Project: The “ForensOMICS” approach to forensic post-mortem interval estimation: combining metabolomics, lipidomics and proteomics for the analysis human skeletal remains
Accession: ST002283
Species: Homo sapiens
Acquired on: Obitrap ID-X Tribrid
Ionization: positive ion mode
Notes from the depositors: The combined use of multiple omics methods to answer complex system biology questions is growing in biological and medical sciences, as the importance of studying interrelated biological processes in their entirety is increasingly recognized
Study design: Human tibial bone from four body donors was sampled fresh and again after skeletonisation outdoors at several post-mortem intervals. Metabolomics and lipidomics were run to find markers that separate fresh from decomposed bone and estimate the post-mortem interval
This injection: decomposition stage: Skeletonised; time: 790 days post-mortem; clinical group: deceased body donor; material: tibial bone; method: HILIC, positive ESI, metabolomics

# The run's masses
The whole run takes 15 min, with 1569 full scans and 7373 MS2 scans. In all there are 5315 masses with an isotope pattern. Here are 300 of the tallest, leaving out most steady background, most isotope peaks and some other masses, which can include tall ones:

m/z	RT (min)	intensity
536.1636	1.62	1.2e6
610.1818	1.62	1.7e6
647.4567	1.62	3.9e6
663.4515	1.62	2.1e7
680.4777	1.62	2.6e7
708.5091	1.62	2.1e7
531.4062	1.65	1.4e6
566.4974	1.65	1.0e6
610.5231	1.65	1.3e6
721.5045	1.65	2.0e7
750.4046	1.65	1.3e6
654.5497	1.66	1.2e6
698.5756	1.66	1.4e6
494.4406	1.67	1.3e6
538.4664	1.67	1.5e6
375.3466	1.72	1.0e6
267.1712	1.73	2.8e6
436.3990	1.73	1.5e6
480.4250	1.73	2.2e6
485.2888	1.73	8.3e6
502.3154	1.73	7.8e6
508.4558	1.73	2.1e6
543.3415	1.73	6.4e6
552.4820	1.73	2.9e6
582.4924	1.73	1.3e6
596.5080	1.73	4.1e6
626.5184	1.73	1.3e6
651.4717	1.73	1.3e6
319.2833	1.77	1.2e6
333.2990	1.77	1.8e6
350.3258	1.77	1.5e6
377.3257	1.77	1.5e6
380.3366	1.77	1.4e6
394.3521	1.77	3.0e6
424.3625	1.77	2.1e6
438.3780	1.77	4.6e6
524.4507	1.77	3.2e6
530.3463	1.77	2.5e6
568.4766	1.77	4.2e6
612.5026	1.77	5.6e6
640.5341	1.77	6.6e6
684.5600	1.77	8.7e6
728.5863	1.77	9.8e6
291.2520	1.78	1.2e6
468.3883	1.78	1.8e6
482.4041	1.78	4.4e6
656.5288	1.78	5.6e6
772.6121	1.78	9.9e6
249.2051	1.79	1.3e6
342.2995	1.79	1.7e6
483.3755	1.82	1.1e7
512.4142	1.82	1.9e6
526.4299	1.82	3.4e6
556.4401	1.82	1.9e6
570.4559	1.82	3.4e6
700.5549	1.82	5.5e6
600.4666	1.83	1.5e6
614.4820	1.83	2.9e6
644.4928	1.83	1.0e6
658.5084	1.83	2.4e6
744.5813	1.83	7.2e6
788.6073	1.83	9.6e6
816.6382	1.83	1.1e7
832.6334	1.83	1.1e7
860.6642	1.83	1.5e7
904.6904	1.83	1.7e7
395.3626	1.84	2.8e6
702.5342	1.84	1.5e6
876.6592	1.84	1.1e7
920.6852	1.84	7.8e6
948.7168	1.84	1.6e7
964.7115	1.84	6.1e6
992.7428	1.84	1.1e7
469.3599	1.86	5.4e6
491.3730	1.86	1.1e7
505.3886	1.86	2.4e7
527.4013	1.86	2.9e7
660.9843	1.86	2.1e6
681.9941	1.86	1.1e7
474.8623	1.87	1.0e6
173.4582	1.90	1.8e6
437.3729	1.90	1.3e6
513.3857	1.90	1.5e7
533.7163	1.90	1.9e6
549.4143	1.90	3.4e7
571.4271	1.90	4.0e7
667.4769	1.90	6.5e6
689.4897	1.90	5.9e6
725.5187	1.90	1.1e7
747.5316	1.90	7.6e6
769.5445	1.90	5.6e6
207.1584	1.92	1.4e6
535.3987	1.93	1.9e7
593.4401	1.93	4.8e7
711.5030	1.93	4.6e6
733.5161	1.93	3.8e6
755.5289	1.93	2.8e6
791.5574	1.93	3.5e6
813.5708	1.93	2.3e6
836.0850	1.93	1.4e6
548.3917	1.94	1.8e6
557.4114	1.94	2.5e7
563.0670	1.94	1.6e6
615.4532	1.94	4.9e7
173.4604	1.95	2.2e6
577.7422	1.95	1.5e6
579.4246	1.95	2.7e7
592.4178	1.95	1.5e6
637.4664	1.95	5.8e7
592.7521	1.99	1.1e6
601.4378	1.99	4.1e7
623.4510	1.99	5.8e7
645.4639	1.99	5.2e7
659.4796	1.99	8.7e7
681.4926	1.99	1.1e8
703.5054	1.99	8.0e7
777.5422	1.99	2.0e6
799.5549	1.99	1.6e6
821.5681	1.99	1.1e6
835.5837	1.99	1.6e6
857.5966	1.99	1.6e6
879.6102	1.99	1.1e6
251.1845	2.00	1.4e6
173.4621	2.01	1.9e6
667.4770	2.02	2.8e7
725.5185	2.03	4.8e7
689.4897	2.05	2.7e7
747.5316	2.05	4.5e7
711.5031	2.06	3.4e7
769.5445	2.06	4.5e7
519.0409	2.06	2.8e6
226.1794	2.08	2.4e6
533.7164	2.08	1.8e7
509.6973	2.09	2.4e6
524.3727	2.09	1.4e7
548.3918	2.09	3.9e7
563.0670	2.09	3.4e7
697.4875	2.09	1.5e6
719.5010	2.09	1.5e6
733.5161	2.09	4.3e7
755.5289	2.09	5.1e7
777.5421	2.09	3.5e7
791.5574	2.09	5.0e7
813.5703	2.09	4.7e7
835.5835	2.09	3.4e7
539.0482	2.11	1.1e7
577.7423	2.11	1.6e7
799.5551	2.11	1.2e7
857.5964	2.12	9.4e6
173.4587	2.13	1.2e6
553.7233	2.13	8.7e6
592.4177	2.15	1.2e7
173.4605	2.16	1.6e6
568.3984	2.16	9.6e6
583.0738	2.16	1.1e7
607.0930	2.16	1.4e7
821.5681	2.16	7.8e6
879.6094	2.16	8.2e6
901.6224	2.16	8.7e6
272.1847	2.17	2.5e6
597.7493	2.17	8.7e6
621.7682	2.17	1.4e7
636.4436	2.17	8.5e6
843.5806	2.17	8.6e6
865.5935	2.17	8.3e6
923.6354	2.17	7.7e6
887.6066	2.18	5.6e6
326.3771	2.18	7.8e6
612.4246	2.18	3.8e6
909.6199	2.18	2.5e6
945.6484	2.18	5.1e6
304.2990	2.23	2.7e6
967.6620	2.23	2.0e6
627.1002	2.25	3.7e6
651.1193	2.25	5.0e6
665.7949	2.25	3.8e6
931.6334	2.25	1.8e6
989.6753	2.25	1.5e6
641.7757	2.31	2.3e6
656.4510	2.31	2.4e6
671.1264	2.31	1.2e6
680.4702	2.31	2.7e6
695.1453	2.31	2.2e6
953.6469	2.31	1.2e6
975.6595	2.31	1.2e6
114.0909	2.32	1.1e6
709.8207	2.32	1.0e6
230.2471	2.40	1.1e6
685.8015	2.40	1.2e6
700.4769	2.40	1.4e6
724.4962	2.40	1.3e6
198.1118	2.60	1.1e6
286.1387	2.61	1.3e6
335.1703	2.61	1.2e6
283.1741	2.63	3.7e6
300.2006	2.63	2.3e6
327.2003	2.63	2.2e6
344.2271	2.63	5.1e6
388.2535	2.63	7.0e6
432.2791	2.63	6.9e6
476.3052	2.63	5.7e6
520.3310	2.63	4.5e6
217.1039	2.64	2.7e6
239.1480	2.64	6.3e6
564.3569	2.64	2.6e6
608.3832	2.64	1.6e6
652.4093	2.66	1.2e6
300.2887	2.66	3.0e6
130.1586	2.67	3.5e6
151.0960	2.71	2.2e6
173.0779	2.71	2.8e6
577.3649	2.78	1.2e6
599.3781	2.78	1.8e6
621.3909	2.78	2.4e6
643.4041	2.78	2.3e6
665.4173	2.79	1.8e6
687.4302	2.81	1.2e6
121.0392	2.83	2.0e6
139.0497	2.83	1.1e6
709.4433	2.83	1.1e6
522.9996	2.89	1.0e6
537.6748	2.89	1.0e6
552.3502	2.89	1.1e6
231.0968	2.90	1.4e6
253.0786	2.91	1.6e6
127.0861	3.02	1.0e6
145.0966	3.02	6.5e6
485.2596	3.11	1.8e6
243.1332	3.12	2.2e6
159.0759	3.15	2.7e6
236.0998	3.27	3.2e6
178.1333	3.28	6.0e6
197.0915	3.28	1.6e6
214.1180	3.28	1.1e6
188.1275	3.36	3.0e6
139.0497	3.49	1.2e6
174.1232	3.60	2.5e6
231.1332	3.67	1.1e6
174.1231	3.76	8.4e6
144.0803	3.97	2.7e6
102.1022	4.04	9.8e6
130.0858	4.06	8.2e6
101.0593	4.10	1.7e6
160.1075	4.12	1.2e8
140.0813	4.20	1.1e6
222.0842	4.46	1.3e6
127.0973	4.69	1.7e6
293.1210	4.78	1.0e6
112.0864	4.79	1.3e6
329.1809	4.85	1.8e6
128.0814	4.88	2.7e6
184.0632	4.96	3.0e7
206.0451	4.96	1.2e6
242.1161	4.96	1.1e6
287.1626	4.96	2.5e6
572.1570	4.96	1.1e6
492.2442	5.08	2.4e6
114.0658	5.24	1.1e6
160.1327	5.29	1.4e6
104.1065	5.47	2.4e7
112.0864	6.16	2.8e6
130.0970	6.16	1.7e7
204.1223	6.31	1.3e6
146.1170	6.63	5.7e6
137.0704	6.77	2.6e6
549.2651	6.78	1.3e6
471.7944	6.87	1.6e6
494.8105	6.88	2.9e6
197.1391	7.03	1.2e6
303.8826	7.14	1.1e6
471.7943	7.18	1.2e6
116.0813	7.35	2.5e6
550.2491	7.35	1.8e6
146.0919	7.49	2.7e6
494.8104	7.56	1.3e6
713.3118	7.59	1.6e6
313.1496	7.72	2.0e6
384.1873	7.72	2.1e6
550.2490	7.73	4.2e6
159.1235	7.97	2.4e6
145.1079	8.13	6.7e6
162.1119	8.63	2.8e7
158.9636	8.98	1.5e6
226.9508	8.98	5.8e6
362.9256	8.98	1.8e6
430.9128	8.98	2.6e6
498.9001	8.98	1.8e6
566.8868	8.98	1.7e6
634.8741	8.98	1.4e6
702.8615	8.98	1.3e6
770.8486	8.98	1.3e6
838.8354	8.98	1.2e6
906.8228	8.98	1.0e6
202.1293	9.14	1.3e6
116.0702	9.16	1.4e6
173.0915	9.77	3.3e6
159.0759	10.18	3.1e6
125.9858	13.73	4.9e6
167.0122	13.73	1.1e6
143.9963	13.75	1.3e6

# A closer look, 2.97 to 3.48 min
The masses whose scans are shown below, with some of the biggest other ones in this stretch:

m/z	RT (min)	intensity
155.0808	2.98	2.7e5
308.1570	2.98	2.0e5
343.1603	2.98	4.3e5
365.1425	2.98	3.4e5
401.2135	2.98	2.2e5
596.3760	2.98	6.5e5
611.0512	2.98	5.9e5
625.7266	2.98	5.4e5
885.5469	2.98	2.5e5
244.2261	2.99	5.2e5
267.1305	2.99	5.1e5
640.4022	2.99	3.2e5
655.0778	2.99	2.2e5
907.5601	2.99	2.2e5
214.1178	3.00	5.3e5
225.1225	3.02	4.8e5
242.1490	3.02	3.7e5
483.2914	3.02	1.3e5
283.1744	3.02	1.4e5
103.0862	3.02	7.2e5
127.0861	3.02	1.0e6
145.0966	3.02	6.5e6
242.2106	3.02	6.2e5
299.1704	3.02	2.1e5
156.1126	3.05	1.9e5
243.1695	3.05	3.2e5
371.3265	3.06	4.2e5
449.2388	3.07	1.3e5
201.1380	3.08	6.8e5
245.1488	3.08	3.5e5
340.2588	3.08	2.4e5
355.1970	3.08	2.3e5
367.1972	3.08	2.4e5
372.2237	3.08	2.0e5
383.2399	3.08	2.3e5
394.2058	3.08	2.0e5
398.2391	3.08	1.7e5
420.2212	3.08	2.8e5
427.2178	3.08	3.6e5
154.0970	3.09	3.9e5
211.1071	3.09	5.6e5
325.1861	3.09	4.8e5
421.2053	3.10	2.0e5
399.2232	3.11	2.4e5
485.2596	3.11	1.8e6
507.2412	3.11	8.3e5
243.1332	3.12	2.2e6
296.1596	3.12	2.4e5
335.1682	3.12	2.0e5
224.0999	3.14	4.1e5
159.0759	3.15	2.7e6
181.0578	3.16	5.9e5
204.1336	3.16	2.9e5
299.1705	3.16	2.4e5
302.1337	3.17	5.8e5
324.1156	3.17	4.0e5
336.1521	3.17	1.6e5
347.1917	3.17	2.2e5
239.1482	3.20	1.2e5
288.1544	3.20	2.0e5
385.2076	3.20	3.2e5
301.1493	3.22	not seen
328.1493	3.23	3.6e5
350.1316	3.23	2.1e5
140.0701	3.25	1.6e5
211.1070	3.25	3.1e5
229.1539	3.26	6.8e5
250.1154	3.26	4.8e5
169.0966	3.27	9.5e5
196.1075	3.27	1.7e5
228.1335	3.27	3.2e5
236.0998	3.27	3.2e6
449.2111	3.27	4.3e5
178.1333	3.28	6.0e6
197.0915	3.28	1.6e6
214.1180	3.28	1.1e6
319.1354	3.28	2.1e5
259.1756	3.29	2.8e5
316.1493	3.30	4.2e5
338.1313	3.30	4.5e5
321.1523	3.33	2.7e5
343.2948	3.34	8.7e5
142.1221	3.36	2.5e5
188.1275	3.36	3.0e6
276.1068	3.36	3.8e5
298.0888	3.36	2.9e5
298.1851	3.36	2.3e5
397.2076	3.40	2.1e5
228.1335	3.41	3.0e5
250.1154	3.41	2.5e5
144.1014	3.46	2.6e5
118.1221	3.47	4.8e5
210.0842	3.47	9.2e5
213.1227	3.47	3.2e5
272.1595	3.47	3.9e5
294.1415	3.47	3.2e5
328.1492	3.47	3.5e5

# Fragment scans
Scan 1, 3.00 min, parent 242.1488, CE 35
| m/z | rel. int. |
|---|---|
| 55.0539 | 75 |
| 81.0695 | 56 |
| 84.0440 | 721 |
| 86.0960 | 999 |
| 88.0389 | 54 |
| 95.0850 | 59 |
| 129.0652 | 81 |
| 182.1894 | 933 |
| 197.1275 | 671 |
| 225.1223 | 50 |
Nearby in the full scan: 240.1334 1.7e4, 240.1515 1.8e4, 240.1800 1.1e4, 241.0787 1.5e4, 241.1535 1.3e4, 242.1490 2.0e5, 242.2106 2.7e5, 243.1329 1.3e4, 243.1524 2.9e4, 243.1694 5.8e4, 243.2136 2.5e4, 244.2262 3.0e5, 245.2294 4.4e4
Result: Tentative composition C11H20N3O3+. The spectrum may be mixed.
Ranked candidates for C11H19N3O3 [M+H]+: 0.35 CC(C)CC1NC(=O)C(CCC(N)=O)NC1=O; 0.65 none of these
Assigned peaks: 225.1223: C11H17N2O3+ loss of NH3; 197.1275: C10H17N2O2+ loss of CH3NO; 129.0652: C5H9N2O2+ loss of C6H11NO; 95.0850: C7H11+ loss of C4H9N3O3; 88.0389: C3H6NO2+ loss of C8H14N2O; 86.0960: C5H12N+ loss of C6H8N2O3; 84.0440: C4H6NO+ loss of C7H14N2O2; 81.0695: C6H9+ loss of C5H11N3O3; 55.0539: C4H7+ loss of C7H13N3O3

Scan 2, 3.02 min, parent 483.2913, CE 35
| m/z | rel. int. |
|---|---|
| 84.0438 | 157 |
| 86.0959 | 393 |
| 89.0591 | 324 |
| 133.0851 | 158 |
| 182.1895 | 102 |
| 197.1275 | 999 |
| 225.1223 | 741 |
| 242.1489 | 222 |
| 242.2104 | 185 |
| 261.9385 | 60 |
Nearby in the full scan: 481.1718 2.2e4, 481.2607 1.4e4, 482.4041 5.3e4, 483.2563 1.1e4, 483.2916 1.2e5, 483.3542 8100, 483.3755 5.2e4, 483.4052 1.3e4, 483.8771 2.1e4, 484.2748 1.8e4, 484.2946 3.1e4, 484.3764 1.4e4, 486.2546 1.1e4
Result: Tentative composition C22H39N6O6+.
Assigned peaks: 242.2104: C14H28NO2+; 242.1489: C11H20N3O3+; 225.1223: C11H17N2O3+; 197.1275: C10H17N2O2+; 182.1895: C12H24N+; 86.0959: C5H12N+; 84.0438: C4H6NO+

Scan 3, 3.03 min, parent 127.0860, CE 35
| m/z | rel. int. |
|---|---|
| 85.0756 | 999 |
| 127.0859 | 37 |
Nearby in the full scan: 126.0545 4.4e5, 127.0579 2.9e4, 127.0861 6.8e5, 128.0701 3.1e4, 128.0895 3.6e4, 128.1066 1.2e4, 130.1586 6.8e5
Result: Ion C6H11N2O+, likely [M+H]+ of C6H10N2O; structure open. A better scan would help confirm this.
Assigned peaks: 127.0859: C6H11N2O+ (precursor); 85.0756: C4H9N2+ loss of C2H2O

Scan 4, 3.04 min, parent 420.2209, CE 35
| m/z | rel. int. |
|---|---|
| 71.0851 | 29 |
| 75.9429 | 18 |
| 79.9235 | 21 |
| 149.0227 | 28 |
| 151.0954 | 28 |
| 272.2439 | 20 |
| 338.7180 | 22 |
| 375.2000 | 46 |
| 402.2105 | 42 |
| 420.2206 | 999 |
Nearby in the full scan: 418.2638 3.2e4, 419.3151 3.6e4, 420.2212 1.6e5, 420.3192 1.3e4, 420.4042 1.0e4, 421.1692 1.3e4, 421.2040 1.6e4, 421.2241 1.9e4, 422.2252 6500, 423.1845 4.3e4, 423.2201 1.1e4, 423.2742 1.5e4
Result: Level 4: C19H34NO9+.
Assigned peaks: 420.2206: C19H34NO9+ (precursor); 402.2105: C19H32NO8+ loss of H2O; 375.2000: C18H31O8+ loss of CH3NO; 151.0954: C6H15O4+; 149.0227: C8H5O3+; 71.0851: C5H11+

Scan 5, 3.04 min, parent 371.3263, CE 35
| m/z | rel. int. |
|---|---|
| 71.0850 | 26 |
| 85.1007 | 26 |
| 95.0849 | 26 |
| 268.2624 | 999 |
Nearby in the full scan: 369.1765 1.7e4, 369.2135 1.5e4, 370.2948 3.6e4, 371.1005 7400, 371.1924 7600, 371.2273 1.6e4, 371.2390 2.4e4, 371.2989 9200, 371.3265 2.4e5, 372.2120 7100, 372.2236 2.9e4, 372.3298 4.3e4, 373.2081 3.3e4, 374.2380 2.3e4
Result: Tentative composition C21H43N2O3+.
Assigned peaks: 268.2624: C17H34NO+ loss of C4H9NO2

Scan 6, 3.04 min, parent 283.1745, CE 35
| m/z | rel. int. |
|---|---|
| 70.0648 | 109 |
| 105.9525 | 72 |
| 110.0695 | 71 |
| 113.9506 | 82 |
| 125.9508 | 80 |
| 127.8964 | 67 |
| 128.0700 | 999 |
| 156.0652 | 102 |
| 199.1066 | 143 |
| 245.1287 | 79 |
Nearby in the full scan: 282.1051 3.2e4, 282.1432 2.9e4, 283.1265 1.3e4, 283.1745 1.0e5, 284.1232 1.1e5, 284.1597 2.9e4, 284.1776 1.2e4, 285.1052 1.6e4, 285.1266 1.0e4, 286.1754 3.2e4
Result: No confident formula. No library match.

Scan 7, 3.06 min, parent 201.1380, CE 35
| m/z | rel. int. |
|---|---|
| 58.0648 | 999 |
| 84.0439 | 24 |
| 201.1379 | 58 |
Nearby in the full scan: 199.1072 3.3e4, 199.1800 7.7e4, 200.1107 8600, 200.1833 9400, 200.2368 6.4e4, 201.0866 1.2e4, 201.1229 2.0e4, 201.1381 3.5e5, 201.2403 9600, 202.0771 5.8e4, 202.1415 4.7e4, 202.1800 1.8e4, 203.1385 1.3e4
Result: Composition C13H17N2+; not identified further.
Ranked candidates for C13H17N2 [M]+: 0.13 2,2-dimethyl-1,3,4,5-tetrahydropyrido[4,3-b]indol-2-ium, C[N+]1(C)CCc2[nH]c3ccccc3c2C1; 0.87 none of these
Assigned peaks: 201.1379: C13H17N2+ (precursor); 58.0648: C3H8N+ loss of C10H9N

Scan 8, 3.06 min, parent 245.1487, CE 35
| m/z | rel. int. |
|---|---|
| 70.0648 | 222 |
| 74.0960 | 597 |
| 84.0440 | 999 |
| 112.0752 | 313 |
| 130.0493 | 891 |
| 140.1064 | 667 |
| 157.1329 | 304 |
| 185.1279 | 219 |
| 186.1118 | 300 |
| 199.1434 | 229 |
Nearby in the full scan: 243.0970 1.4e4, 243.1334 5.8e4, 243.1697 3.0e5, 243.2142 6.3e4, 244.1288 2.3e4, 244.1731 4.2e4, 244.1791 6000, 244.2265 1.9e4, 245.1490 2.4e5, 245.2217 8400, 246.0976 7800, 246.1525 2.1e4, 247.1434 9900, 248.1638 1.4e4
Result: [M+H]+ of C11H20N2O4; a weak lead is 2-acetamido-5-(butylamino)-5-oxopentanoic acid, CCCCNC(=O)CCC(NC(C)=O)C(=O)O or something close to it.
Ranked candidates for C11H20N2O4 [M+H]+: 0.36 2-acetamido-5-(butylamino)-5-oxopentanoic acid, CCCCNC(=O)CCC(NC(C)=O)C(=O)O; 0.03 CC(=O)NC(CCC(=O)NCC(C)C)C(=O)O (in silico); 0.61 none of these
Assigned peaks: 199.1434: C10H19N2O2+ loss of CH2O2; 186.1118: C9H16NO3+ loss of C2H5NO; 185.1279: C9H17N2O2+ loss of C2H4O2; 157.1329: C8H17N2O+ loss of C3H4O3; 140.1064: C8H14NO+ loss of C3H7NO3; 130.0493: C5H8NO3+ loss of C6H13NO; 112.0752: C6H10NO+ loss of C5H11NO3; 84.0440: C4H6NO+ loss of C7H15NO3; 74.0960: C4H12N+ loss of C7H9NO4; 70.0648: C4H8N+ loss of C7H13NO4

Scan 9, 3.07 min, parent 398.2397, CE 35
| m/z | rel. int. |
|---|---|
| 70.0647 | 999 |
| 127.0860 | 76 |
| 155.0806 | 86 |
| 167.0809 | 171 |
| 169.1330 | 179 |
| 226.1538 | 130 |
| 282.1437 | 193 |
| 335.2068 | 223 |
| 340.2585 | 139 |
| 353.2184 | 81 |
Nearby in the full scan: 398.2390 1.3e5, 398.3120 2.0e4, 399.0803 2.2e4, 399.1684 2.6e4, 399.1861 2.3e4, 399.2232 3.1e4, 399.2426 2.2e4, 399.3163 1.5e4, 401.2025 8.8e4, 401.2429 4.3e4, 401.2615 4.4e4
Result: No confident formula. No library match.

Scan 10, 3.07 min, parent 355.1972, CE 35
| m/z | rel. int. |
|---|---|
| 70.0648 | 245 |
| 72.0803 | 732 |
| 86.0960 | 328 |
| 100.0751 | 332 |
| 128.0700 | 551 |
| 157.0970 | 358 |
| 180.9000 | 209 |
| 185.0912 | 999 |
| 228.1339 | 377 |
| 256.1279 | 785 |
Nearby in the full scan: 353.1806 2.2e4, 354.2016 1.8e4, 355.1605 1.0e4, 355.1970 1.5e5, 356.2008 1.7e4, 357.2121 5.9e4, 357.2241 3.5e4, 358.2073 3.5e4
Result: Tentative composition C16H27N4O5+.
Assigned peaks: 256.1279: C11H18N3O4+ loss of C5H9NO; 228.1339: C10H18N3O3+ loss of C6H9NO2; 185.0912: C8H13N2O3+ loss of C8H14N2O2; 157.0970: C7H13N2O2+ loss of C9H14N2O3; 128.0700: C6H10NO2+; 100.0751: C5H10NO+; 86.0960: C5H12N+; 72.0803: C4H10N+; 70.0648: C4H8N+

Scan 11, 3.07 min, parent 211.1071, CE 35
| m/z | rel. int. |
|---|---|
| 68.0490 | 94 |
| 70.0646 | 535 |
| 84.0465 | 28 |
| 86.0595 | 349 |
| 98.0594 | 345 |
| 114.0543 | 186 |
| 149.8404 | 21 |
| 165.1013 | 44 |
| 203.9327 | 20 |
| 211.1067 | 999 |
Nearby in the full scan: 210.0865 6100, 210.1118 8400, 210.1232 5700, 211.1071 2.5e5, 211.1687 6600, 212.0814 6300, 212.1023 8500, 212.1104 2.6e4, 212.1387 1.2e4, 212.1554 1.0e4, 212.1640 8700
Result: [M+H]+ of C10H14N2O3; a weak lead is Cyclic-Pro-hyp, O=C1C2CC(O)CN2C(=O)C2CCCN12 or something close to it.
Assigned peaks: 211.1067: C10H15N2O3+ (precursor); 165.1013: C9H13N2O+ loss of CH2O2; 114.0543: C5H8NO2+ loss of C5H7NO; 98.0594: C5H8NO+ loss of C5H7NO2; 86.0595: C4H8NO+ loss of C6H7NO2; 70.0646: C4H8N+ loss of C6H7NO3; 68.0490: C4H6N+ loss of C6H9NO3

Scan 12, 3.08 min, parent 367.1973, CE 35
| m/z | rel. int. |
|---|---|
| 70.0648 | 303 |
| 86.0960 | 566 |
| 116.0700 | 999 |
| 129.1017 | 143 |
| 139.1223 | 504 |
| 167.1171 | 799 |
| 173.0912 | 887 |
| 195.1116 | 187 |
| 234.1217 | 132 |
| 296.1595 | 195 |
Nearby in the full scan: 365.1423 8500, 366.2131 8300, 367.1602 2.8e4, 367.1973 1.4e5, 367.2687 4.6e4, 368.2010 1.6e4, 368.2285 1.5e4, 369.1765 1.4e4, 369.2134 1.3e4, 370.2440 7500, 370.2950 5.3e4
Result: Candidate ion formulas, none certain: C17H27N4O5+ 0.10. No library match.

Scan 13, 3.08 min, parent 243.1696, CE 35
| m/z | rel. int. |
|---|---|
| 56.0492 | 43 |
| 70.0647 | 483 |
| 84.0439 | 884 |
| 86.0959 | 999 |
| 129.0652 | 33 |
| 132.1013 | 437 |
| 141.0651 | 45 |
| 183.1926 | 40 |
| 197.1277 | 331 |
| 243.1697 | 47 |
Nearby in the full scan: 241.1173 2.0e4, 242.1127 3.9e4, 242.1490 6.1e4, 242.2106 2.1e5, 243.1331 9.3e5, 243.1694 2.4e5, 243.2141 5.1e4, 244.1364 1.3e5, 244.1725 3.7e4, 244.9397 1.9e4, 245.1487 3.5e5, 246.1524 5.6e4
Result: Tentative composition C12H23N2O3+. The spectrum may be mixed.
Assigned peaks: 243.1697: C12H23N2O3+ (precursor); 197.1277: C10H17N2O2+ loss of C2H6O; 141.0651: C6H9N2O2+ loss of C6H14O; 132.1013: C6H14NO2+ loss of C6H9NO; 86.0959: C5H12N+ loss of C7H11NO3; 84.0439: C4H6NO+ loss of C8H17NO2; 70.0647: C4H8N+ loss of C8H15NO3; 56.0492: C3H6N+ loss of C9H17NO3

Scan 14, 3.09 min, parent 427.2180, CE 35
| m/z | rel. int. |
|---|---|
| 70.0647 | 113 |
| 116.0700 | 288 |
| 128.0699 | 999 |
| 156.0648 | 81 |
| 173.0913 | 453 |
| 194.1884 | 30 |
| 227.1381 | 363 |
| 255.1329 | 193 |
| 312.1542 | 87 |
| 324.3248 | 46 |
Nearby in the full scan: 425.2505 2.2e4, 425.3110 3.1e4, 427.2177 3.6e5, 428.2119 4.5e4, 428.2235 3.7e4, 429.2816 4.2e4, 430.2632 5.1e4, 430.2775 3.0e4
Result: Tentative composition C19H31N4O7+.
Assigned peaks: 312.1542: C14H22N3O5+ loss of C5H9NO2; 255.1329: C12H19N2O4+ loss of C7H12N2O3; 227.1381: C11H19N2O3+; 173.0913: C7H13N2O3+; 156.0648: C7H10NO3+; 128.0699: C6H10NO2+; 116.0700: C5H10NO2+; 70.0647: C4H8N+

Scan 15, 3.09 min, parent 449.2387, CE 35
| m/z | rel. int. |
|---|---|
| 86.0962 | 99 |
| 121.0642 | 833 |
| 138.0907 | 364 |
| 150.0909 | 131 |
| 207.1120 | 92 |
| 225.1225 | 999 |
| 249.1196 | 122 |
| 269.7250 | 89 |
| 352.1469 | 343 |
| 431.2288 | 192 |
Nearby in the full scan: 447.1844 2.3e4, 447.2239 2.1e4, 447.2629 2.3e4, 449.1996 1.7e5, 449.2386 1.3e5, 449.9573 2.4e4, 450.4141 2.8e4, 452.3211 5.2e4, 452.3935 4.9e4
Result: The ion at 225.1225 would be the monomer if this is a proton-bound dimer. No confident formula. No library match. The spectrum may be mixed.

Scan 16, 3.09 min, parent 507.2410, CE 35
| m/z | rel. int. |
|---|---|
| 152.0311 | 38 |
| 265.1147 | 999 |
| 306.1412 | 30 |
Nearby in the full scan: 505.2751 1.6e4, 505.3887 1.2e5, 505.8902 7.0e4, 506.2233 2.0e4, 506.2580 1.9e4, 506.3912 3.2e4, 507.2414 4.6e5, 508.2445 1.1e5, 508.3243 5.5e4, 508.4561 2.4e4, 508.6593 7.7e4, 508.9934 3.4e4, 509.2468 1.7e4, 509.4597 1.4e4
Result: Tentative composition C22H36N4NaO8+.
Assigned peaks: 265.1147: C11H18N2NaO4+

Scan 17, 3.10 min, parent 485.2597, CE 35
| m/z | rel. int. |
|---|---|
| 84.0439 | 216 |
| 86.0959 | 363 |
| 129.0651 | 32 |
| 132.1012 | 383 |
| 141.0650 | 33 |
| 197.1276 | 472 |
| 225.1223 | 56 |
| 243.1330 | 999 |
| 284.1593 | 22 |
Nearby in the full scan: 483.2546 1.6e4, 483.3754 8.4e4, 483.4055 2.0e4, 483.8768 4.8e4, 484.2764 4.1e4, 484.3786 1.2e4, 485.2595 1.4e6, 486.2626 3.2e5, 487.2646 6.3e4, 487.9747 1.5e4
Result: Tentative composition C22H37N4O8+.
Assigned peaks: 243.1330: C11H19N2O4+; 225.1223: C11H17N2O3+; 197.1276: C10H17N2O2+; 132.1012: C6H14NO2+; 86.0959: C5H12N+; 84.0439: C4H6NO+

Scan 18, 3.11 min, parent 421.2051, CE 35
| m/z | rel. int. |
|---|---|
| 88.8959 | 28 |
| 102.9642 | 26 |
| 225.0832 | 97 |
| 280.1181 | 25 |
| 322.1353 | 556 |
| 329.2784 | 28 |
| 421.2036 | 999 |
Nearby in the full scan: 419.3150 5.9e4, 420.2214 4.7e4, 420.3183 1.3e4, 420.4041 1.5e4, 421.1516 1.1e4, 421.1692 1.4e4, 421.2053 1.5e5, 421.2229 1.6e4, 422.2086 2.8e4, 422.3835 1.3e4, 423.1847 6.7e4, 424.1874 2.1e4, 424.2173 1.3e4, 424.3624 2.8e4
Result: Ion C18H30N4NaO6+, likely [M+Na]+ of C18H30N4O6; structure open. This ion alone may not settle the call.
Assigned peaks: 421.2036: C18H30N4NaO6+ (precursor); 322.1353: C13H21N3NaO5+ loss of C5H9NO; 225.0832: C8H14N2NaO4+ loss of C10H16N2O2

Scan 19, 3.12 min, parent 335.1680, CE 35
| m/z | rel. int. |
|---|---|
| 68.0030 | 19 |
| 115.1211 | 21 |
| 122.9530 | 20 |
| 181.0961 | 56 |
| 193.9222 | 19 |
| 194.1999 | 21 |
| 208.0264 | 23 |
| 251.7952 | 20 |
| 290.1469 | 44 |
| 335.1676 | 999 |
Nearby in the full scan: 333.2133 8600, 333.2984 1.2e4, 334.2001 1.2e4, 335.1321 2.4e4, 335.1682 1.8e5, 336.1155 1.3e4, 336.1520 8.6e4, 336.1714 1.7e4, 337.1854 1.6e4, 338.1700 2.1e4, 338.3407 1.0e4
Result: Composition C14H24N4NaO4+; not identified further. This ion alone may not settle the call.

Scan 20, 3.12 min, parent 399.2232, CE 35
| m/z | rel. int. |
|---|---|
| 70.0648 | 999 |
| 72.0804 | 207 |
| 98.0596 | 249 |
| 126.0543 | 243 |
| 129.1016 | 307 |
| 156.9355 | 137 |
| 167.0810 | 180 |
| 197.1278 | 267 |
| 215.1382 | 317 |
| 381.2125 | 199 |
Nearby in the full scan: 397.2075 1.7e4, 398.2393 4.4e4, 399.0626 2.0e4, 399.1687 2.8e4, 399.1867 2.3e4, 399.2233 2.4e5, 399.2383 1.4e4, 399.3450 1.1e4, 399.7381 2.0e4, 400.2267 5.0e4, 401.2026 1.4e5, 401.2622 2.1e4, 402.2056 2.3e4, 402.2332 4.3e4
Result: Comes out with scan 18, and the two masses fit one molecule, C18H30N4O6, as [M+Na]+ there and [M+H]+ here. That would make the ion C18H31N4O6+.
Assigned peaks: 215.1382: C10H19N2O3+ loss of C8H12N2O3; 197.1278: C10H17N2O2+; 167.0810: C8H11N2O2+; 129.1016: C6H13N2O+; 126.0543: C6H8NO2+; 98.0596: C5H8NO+; 72.0804: C4H10N+; 70.0648: C4H8N+

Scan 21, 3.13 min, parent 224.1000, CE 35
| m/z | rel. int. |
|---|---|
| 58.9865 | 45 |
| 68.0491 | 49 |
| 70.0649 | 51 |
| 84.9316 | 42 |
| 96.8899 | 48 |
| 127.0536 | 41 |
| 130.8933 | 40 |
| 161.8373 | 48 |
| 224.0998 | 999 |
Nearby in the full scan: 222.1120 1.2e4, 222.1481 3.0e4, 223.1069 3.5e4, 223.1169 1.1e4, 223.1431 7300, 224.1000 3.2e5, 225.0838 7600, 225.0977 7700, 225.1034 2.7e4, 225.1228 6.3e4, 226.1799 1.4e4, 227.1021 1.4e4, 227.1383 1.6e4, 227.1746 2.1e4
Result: Tentative composition C8H15N3NaO3+. This ion alone may not settle the call.

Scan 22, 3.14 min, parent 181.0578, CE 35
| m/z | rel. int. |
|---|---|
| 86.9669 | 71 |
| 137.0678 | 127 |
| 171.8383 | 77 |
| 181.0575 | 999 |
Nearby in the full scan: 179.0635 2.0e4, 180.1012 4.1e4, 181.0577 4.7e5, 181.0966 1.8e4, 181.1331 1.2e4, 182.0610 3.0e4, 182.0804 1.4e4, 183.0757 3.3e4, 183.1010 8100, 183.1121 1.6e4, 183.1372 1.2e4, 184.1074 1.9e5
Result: Tentative composition C6H10N2NaO3+.

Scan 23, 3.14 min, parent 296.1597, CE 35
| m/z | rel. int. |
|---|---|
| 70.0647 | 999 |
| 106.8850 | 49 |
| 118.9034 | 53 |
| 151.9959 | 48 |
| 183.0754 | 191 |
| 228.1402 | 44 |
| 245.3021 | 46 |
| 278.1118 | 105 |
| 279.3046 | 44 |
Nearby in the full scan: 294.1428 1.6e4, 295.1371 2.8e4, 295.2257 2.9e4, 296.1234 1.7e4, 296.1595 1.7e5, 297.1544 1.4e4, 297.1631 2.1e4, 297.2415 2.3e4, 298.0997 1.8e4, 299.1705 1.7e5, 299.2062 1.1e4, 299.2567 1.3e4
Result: Composition C14H22N3O4+; not identified further. A better scan would help confirm this.
Assigned peaks: 183.0754: C8H11N2O3+ loss of C6H11NO; 70.0647: C4H8N+

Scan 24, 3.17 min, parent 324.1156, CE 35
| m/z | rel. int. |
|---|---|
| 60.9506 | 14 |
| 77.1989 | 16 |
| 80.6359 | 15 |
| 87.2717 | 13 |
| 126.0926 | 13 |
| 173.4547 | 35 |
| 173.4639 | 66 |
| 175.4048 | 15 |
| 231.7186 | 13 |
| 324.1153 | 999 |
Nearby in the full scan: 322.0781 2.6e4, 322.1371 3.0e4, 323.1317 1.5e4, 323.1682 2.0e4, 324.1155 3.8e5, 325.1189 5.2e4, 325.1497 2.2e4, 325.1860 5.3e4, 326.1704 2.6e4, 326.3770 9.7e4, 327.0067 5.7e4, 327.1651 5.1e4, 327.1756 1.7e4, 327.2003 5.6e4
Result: Composition C12H19N3NaO6+; not identified further. This ion alone may not settle the call.

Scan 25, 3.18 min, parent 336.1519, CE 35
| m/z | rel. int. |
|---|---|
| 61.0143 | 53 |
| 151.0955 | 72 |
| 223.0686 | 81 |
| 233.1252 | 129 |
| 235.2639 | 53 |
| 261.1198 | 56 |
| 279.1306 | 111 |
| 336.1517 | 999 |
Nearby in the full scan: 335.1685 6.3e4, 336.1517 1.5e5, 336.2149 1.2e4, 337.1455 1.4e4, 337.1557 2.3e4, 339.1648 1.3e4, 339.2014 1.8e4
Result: Ion C14H23N3NaO5+, likely [M+Na]+ of C14H23N3O5; structure open. This ion alone may not settle the call.
Assigned peaks: 336.1517: C14H23N3NaO5+ (precursor); 279.1306: C12H20N2NaO4+ loss of C2H3NO; 261.1198: C12H18N2NaO3+ loss of C2H5NO2; 233.1252: C11H18N2NaO2+ loss of C3H5NO3; 223.0686: C8H12N2NaO4+ loss of C6H11NO; 151.0955: C6H15O4+ loss of C8H8N3NaO

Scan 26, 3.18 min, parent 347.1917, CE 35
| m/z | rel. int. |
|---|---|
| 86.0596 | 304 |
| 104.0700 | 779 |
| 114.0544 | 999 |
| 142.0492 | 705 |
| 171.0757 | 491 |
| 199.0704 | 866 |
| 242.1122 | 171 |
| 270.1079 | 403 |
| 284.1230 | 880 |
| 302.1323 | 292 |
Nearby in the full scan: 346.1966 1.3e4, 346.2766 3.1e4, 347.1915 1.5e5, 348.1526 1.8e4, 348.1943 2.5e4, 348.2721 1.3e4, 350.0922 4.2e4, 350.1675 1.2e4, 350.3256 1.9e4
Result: No confident formula. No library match.

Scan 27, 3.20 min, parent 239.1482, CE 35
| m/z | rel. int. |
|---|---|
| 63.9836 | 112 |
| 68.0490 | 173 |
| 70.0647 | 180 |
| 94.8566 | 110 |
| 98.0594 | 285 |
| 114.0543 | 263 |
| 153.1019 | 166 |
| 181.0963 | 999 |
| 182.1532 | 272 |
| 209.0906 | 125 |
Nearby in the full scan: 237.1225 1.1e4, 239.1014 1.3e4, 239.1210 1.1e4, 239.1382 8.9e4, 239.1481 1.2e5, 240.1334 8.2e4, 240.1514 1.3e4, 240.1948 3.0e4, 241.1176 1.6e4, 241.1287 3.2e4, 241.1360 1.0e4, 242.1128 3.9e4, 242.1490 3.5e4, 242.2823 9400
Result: No confident formula. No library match.

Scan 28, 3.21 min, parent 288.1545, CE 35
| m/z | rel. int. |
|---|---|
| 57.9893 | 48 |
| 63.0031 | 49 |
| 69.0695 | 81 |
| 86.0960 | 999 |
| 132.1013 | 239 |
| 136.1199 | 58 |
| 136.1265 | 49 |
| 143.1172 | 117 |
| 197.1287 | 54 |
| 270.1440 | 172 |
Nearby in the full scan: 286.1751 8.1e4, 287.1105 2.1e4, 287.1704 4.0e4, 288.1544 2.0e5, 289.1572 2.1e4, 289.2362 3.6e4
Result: Ion C12H22N3O5+, likely [M+H]+ of C12H21N3O5; structure open.
Assigned peaks: 270.1440: C12H20N3O4+ loss of H2O; 143.1172: C7H15N2O+ loss of C5H7NO4; 132.1013: C6H14NO2+ loss of C6H8N2O3; 86.0960: C5H12N+; 69.0695: C5H9+

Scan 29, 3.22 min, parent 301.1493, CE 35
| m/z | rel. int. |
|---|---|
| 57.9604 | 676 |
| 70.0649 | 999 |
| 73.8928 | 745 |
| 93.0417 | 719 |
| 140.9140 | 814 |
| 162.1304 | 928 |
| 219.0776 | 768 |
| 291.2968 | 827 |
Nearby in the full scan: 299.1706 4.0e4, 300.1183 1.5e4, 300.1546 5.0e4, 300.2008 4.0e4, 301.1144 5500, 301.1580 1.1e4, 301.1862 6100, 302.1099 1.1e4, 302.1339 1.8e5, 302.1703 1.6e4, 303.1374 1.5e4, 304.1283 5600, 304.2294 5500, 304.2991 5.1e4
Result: Tentative composition C12H21N4O5+. This ion alone may not settle the call. Much of the strong signal is not assigned to this ion.

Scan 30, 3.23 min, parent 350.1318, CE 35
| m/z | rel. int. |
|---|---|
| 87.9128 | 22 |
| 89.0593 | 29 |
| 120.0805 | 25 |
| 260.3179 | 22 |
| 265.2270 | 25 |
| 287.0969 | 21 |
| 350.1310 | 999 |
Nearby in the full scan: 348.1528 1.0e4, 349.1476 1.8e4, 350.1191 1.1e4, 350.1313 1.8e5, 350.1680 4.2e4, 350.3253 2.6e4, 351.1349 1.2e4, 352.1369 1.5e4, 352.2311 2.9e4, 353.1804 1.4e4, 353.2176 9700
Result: Composition C14H21N3NaO6+; not identified further. This ion alone may not settle the call.

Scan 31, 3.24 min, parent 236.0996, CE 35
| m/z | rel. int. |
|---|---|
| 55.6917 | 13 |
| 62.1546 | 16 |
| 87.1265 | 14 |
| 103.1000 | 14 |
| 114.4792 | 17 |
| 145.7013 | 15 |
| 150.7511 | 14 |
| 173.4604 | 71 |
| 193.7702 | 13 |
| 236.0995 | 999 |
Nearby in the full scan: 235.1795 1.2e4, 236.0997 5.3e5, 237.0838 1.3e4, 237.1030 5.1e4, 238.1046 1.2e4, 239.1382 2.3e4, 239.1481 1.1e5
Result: Composition C9H15N3NaO3+; not identified further. This ion alone may not settle the call.

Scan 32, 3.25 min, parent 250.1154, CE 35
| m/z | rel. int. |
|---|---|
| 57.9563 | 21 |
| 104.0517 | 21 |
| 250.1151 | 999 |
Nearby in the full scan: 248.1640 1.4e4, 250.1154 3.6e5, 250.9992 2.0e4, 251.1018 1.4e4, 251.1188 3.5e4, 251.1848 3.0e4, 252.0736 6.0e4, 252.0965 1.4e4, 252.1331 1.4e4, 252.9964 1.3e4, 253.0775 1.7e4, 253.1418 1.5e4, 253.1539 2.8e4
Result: Composition C10H17N3NaO3+; not identified further. This ion alone may not settle the call.

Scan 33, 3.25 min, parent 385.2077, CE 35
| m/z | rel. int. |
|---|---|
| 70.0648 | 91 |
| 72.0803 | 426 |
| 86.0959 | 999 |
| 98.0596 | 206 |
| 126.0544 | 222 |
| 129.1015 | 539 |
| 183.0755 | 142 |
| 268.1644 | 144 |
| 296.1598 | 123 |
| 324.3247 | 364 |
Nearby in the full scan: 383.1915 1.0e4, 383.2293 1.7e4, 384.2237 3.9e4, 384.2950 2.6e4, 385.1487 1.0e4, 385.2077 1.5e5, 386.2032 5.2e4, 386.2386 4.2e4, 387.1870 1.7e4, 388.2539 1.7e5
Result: Tentative composition C17H29N4O6+. This ion alone may not settle the call.
Assigned peaks: 296.1598: C14H22N3O4+ loss of C3H7NO2; 268.1644: C13H22N3O3+ loss of C4H7NO3; 183.0755: C8H11N2O3+; 129.1015: C6H13N2O+; 126.0544: C6H8NO2+; 98.0596: C5H8NO+; 86.0959: C5H12N+; 72.0803: C4H10N+; 70.0648: C4H8N+

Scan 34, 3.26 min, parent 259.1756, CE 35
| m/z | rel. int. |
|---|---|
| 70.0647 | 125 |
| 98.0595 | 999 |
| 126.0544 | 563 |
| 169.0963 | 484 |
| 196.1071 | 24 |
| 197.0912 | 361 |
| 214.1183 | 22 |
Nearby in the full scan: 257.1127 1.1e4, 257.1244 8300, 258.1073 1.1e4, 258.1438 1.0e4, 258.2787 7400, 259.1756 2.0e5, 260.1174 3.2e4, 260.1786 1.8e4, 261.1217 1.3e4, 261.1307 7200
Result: Tentative composition C11H23N4O3+. Likely class: Carboxylic acids and derivatives.
Assigned peaks: 169.0963: C8H13N2O2+ loss of C3H10N2O; 126.0544: C6H8NO2+ loss of C5H15N3O; 98.0595: C5H8NO+ loss of C6H15N3O2; 70.0647: C4H8N+ loss of C7H15N3O3

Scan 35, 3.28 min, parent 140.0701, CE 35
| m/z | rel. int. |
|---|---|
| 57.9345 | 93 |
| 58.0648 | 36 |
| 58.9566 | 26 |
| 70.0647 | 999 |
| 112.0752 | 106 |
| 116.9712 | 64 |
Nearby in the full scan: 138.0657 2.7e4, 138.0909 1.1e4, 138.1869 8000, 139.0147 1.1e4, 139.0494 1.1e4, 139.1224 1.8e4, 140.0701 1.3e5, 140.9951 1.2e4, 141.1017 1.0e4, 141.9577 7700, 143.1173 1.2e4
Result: Composition C7H10NO2+; not identified further. May be an in-source fragment.
Assigned peaks: 112.0752: C6H10NO+ loss of CO; 70.0647: C4H8N+ loss of C3H2O2

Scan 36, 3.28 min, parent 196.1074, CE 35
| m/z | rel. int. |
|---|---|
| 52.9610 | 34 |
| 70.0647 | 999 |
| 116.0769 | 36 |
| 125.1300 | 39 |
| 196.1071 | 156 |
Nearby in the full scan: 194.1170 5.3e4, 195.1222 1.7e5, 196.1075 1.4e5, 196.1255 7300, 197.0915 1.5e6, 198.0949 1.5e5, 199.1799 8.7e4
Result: Ion C9H14N3O2+, likely [M+H]+ of C9H13N3O2; structure open.
Assigned peaks: 196.1071: C9H14N3O2+ (precursor); 70.0647: C4H8N+ loss of C5H6N2O2

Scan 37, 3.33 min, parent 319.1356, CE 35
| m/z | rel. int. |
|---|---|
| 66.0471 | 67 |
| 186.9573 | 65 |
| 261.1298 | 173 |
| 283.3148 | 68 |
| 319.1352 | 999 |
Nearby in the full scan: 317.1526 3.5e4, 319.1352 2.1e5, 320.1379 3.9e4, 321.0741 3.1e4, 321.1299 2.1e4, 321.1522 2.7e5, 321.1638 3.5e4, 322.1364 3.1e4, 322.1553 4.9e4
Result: Composition C12H24NaO8+; not identified further. A better scan would help confirm this.

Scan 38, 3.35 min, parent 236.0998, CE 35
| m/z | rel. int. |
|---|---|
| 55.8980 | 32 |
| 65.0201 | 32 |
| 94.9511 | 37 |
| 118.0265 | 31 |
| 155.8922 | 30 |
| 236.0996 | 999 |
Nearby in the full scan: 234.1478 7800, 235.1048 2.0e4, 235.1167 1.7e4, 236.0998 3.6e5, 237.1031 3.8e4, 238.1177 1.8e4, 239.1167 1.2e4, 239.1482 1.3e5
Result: Composition C9H15N3NaO3+; not identified further. This ion alone may not settle the call.

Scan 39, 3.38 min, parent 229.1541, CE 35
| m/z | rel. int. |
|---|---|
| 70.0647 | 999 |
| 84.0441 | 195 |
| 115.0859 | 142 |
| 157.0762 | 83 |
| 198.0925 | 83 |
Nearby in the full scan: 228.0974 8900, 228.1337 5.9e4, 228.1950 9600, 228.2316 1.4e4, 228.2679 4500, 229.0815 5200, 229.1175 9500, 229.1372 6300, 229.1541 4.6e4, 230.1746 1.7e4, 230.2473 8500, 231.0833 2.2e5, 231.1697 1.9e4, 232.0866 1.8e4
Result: Tentative composition C11H21N2O3+.
Assigned peaks: 115.0859: C5H11N2O+ loss of C6H10O2; 84.0441: C4H6NO+ loss of C7H15NO2; 70.0647: C4H8N+ loss of C7H13NO3

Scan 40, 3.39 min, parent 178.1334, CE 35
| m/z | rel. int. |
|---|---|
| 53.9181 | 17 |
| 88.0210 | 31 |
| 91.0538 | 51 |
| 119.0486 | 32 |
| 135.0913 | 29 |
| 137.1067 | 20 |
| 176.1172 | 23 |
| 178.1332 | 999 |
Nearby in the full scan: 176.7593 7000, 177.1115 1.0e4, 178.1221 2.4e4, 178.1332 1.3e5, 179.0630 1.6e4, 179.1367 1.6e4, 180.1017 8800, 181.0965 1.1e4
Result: Composition C10H16N3+; not identified further.

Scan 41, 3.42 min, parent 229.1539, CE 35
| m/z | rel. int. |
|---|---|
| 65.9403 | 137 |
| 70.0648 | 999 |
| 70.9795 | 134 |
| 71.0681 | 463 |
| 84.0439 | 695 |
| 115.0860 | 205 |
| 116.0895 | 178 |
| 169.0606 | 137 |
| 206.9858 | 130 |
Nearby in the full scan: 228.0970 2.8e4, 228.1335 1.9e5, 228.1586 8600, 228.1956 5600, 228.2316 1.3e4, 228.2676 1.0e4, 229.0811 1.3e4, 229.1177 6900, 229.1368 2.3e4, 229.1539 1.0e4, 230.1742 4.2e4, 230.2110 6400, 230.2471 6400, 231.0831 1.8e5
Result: Tentative composition C11H21N2O3+. A better scan would help confirm this. The spectrum may be mixed.
Assigned peaks: 115.0860: C5H11N2O+ loss of C6H10O2; 84.0439: C4H6NO+ loss of C7H15NO2; 70.0648: C4H8N+ loss of C7H13NO3

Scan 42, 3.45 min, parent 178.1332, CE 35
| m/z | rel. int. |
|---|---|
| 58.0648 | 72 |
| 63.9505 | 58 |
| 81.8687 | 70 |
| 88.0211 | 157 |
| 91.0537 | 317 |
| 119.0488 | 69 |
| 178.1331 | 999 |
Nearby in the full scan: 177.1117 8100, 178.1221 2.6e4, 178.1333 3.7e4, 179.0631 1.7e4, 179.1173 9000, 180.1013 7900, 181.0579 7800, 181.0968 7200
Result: [M+H]+ of C10H15N3; a weak lead is Bethanidine, CN=C(NC)NCc1ccccc1 or something close to it.
Ranked candidates for C10H15N3 [M+H]+: 0.42 Bethanidine, CN=C(NC)NCc1ccccc1; 0.58 none of these
Assigned peaks: 178.1331: C10H16N3+ (precursor); 91.0537: C7H7+ loss of C3H9N3; 58.0648: C3H8N+ loss of C7H8N2

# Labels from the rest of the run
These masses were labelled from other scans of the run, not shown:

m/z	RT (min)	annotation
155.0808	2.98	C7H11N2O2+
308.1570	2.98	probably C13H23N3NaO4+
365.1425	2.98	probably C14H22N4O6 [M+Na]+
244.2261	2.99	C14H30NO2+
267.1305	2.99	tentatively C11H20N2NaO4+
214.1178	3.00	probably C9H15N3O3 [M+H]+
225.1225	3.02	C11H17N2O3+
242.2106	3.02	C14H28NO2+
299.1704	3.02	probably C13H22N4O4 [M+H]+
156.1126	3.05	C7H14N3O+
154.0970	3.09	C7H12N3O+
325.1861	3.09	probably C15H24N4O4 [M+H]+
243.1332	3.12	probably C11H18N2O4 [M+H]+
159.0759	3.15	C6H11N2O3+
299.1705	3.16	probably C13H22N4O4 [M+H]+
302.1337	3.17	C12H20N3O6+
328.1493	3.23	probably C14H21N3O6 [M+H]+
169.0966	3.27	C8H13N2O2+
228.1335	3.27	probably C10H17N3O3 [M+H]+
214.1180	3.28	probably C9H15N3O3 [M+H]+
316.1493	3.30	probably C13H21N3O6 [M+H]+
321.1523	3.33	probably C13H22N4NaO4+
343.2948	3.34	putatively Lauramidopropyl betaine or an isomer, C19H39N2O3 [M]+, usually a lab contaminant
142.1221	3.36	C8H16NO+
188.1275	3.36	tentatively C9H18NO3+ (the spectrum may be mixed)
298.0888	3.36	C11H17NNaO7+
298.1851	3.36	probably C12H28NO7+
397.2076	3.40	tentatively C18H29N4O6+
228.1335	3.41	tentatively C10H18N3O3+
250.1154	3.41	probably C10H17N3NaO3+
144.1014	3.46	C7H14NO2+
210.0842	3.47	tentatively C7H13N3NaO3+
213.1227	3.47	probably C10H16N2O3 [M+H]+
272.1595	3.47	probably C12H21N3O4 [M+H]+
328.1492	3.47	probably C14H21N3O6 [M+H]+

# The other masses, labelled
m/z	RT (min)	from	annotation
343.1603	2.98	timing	probably [M+H]+ of the molecule that gives 365.1425 (C14H22N4O6)
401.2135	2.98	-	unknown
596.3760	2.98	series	likely a PEG-type polymer or detergent, in a series with steps of C2H4O
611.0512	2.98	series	likely a PEG-type polymer or detergent, in a series with steps of C2H4O
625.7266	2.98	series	likely a PEG-type polymer or detergent, in a series with steps of C2H4O
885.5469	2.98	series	likely a PEG-type polymer or detergent, in a series with steps of C2H4O
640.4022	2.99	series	likely a PEG-type polymer or detergent, in a series with steps of C2H4O
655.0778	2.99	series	likely a PEG-type polymer or detergent, in a series with steps of C2H4O
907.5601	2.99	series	likely a PEG-type polymer or detergent, in a series with steps of C2H4O
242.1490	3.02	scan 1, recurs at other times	tentatively C11H20N3O3+ (the spectrum may be mixed) (perhaps background, or a peak's tail)
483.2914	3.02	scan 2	tentatively C22H39N6O6+
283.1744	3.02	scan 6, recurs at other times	unknown (perhaps background, or a peak's tail)
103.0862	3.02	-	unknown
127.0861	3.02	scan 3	probably C6H10N2O [M+H]+
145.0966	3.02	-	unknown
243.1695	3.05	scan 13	tentatively C12H23N2O3+ (the spectrum may be mixed)
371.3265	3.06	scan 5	tentatively C21H43N2O3+
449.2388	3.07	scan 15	unknown
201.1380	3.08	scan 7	C13H17N2+
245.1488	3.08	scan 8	tentatively 2-acetamido-5-(butylamino)-5-oxopentanoic acid or an isomer, C11H20N2O4 [M+H]+
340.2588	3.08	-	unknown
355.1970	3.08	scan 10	tentatively C16H27N4O5+
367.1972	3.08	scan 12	unknown
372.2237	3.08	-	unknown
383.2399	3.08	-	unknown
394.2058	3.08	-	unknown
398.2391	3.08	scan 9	unknown
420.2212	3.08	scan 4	C19H34NO9+
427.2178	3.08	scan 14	tentatively C19H31N4O7+
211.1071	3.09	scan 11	tentatively Cyclic-Pro-hyp or an isomer, C10H14N2O3 [M+H]+
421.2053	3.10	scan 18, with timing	probably [M+Na]+ of the molecule that gives 399.2232 (C18H30N4O6)
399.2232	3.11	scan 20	probably C18H30N4O6 [M+H]+
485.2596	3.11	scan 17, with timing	probably [2M+H]+ of the molecule that gives 243.1332 (C11H18N2O4)
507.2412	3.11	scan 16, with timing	probably [2M+Na]+ of the molecule that gives 243.1332 (C11H18N2O4)
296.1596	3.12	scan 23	probably C14H22N3O4+
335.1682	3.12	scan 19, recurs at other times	probably C14H24N4NaO4+ (perhaps background, or a peak's tail)
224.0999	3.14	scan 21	tentatively C8H15N3NaO3+
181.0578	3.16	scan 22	tentatively C6H10N2NaO3+
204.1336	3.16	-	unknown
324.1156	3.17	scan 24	probably C12H19N3NaO6+
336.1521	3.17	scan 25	probably C14H23N3O5 [M+Na]+
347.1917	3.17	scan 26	unknown
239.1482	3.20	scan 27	unknown
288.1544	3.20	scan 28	probably C12H21N3O5 [M+H]+
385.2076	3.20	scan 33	tentatively C17H29N4O6+
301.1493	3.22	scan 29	tentatively C12H21N4O5+ (the spectrum may be mixed) (not in the survey scan, so doubtful)
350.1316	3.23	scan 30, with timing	probably [M+Na]+ of the molecule that gives 328.1493 (C14H21N3O6)
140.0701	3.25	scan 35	C7H10NO2+
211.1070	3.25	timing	probably [M+H-NH3]+ of the molecule that gives 228.1335 (C10H17N3O3)
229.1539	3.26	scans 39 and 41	tentatively C11H21N2O3+
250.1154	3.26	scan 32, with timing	probably [M+Na]+ of the molecule that gives 228.1335 (C10H17N3O3)
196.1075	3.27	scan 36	probably C9H13N3O2 [M+H]+
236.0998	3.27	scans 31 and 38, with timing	probably [M+Na]+ of the molecule that gives 214.1180 (C9H15N3O3)
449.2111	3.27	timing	probably [2M+Na]+ of the molecule that gives 214.1180 (C9H15N3O3)
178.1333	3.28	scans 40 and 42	tentatively Bethanidine or an isomer, C10H15N3 [M+H]+
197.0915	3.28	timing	probably [M+H-NH3]+ of the molecule that gives 214.1180 (C9H15N3O3)
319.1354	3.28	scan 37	probably C12H24NaO8+
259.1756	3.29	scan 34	tentatively C11H23N4O3+
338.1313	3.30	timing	probably [M+Na]+ of the molecule that gives 316.1493 (C13H21N3O6)
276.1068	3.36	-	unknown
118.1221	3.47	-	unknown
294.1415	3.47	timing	probably [M+Na]+ of the molecule that gives 272.1595 (C12H21N3O4)

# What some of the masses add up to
- At 2.98 min, 2 masses probably come from one molecule, C14H22N4O6: 365.1425 [M+Na]+ and 343.1603 [M+H]+.
- At 3.11 min, 2 masses probably come from one molecule, C18H30N4O6: 399.2232 [M+H]+ and 421.2053 [M+Na]+.
- At 3.12 min, 3 masses probably come from one molecule, C11H18N2O4: 243.1332 [M+H]+, 485.2596 [2M+H]+ and 507.2412 [2M+Na]+.
- At 3.23 min, 2 masses probably come from one molecule, C14H21N3O6: 328.1493 [M+H]+ and 350.1316 [M+Na]+.
- At 3.27 min, 3 masses probably come from one molecule, C10H17N3O3: 228.1335 [M+H]+, 250.1154 [M+Na]+ and 211.1070 [M+H-NH3]+.
- At 3.28 min, 4 masses probably come from one molecule, C9H15N3O3: 214.1180 [M+H]+, 236.0998 [M+Na]+, 449.2111 [2M+Na]+ and 197.0915 [M+H-NH3]+.
- At 3.30 min, 2 masses probably come from one molecule, C13H21N3O6: 316.1493 [M+H]+ and 338.1313 [M+Na]+.
- At 3.47 min, 2 masses probably come from one molecule, C12H21N3O4: 272.1595 [M+H]+ and 294.1415 [M+Na]+.